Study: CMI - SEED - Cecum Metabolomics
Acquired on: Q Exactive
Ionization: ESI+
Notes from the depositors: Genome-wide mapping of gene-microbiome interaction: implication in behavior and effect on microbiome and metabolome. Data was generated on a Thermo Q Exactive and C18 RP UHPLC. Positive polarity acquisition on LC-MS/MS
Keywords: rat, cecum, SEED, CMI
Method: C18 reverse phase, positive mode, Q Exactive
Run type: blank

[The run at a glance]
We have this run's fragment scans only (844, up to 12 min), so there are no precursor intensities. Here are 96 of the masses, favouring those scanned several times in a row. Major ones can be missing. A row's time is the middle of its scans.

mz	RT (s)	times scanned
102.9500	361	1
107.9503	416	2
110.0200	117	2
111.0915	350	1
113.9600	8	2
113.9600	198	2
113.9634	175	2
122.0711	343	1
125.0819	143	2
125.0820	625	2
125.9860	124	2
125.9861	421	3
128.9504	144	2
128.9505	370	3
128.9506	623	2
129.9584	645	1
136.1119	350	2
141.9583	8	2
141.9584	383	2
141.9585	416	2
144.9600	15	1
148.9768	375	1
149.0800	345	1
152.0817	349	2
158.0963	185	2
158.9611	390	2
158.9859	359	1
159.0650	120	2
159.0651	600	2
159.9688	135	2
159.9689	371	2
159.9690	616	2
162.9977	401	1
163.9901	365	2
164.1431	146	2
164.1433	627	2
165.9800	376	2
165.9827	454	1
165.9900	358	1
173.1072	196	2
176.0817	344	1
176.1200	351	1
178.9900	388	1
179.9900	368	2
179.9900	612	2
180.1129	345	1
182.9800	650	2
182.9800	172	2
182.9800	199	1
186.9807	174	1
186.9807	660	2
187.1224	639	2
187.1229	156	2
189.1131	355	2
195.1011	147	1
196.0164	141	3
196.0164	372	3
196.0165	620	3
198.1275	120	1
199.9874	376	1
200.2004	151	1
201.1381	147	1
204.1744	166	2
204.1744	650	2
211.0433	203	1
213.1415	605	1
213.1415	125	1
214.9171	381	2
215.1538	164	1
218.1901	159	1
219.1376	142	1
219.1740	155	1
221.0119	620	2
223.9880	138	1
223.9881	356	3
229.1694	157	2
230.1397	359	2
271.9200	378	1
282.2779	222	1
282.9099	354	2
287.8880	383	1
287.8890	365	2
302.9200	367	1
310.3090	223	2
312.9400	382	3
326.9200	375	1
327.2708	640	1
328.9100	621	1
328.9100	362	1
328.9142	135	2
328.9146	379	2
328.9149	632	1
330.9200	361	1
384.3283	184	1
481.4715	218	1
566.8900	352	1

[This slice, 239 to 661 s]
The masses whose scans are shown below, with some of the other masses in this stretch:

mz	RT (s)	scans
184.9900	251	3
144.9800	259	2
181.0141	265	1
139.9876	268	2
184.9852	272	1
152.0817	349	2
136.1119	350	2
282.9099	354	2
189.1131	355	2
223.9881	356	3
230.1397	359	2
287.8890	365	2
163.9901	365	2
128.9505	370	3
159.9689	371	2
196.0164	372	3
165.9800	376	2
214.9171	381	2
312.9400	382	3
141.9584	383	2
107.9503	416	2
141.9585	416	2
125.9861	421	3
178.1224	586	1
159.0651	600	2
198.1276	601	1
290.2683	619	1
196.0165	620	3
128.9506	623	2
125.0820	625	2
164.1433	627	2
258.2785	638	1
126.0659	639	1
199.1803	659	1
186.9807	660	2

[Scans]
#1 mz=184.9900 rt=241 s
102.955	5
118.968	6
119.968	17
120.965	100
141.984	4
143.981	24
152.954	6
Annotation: Likely inorganic or metal-containing ion.

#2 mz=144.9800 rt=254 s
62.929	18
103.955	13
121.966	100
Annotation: Likely inorganic or metal-containing ion. This scan alone may not settle the call.

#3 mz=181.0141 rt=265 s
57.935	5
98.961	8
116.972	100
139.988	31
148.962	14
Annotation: Likely inorganic or metal-containing ion.

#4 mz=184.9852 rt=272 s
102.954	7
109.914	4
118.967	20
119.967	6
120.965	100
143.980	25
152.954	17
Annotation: Likely inorganic or metal-containing ion.

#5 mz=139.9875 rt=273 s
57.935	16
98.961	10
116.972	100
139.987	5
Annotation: Likely inorganic or metal-containing ion.

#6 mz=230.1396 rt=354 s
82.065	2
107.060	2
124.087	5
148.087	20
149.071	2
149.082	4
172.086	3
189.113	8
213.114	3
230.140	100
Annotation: Ion formula C12H16N5+; adduct and structure open. Class: Diazines.
Fragment ions:
- 230.140 C12H16N5+ (precursor)
- 213.114 C12H13N4+
- 189.113 C10H13N4+
- 172.086 C10H10N3+
- 149.082 C7H9N4+
- 148.087 C8H10N3+
- 124.087 C6H10N3+
- 107.060 C6H7N2+
- 82.065 C5H8N+

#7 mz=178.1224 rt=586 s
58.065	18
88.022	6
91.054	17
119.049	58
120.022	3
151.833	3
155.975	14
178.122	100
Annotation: Ion formula C11H16NO+; adduct and structure open.
Chance of each structure for C11H16NO [M]+:
- 0.17 (3-formylphenyl)methyl-trimethylazanium, C[N+](C)(C)Cc1cccc(C=O)c1
- 0.17 (2-formylphenyl)methyl-trimethylazanium, C[N+](C)(C)Cc1ccccc1C=O
- 0.16 trimethyl(phenacyl)azanium, C[N+](C)(C)CC(=O)c1ccccc1
- 0.04 (4-formylphenyl)methyl-trimethylazanium, C[N+](C)(C)Cc1ccc(C=O)cc1
- 0.46 none of these
Fragment ions:
- 178.122 C11H16NO+ (precursor)
- 119.049 C8H7O+
- 91.054 C7H7+
- 58.065 C3H8N+

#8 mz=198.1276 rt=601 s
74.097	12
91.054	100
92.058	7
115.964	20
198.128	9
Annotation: Ion formula C14H16N+; adduct and structure open.
Fragment ions:
- 198.128 C14H16N+ (precursor)
- 91.054 C7H7+

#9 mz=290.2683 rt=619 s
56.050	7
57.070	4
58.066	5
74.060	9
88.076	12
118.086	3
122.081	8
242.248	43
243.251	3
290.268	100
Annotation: Ion formula C16H36NO3+; adduct and structure open.
Fragment ions:
- 290.268 C16H36NO3+ (precursor)
- 242.248 C15H32NO+
- 122.081 C4H12NO3+
- 118.086 C5H12NO2+
- 88.076 C4H10NO+
- 74.060 C3H8NO+
- 58.066 C3H8N+
- 57.070 C4H9+
- 56.050 C3H6N+

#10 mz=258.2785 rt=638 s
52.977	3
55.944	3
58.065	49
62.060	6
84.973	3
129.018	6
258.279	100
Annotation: Ion formula C16H36NO+; adduct and structure open.
Fragment ions:
- 258.279 C16H36NO+ (precursor)
- 62.060 C2H8NO+
- 58.065 C3H8N+

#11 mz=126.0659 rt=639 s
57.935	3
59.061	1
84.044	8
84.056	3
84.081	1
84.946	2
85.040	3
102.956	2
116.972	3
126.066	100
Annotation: Ion formula C5H8N3O+; adduct and structure open.
Fragment ions:
- 126.066 C5H8N3O+ (precursor)
- 85.040 C3H5N2O+
- 84.056 C3H6N3+
- 84.044 C4H6NO+
- 59.061 C2H7N2+

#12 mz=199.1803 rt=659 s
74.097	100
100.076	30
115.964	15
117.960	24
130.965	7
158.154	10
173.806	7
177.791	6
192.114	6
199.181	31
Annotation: Ion C11H23N2O+, likely [M+H]+ of C11H22N2O; structure open.
Chance of each structure for C11H22N2O [M+H]+:
- 0.19 3-cyclohexyl-1,1-diethylurea, CCN(CC)C(=O)NC1CCCCC1
- 0.81 none of these
Fragment ions:
- 199.181 C11H23N2O+ (precursor)
- 158.154 C9H20NO+
- 100.076 C5H10NO+
- 74.097 C4H12N+

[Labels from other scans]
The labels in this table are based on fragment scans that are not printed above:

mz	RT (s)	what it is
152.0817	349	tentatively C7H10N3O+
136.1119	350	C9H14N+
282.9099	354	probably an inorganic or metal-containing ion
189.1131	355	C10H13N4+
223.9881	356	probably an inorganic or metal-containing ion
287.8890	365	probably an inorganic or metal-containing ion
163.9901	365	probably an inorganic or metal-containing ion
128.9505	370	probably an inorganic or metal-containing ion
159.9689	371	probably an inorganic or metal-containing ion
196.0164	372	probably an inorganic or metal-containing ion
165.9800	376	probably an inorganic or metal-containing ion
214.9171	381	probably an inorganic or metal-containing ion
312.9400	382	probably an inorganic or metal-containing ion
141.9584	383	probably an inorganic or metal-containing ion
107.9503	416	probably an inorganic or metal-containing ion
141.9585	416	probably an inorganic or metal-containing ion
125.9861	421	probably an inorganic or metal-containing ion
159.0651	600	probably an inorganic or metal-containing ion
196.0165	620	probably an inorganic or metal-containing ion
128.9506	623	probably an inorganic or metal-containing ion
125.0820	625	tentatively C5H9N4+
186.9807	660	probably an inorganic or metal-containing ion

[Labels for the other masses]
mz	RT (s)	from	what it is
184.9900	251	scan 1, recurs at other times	probably an inorganic or metal-containing ion (perhaps background, or a peak's tail)
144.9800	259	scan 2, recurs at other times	probably an inorganic or metal-containing ion (perhaps background, or a peak's tail)
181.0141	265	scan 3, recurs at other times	probably an inorganic or metal-containing ion (perhaps background, or a peak's tail)
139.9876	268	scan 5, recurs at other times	probably an inorganic or metal-containing ion (perhaps background, or a peak's tail)
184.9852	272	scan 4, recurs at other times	probably an inorganic or metal-containing ion (perhaps background, or a peak's tail)
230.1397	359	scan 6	C12H16N5+
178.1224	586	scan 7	C11H16NO+
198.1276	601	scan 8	C14H16N+
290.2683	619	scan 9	C16H36NO3+
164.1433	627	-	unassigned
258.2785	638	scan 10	C16H36NO+
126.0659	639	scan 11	C5H8N3O+
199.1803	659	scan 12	probably C11H22N2O [M+H]+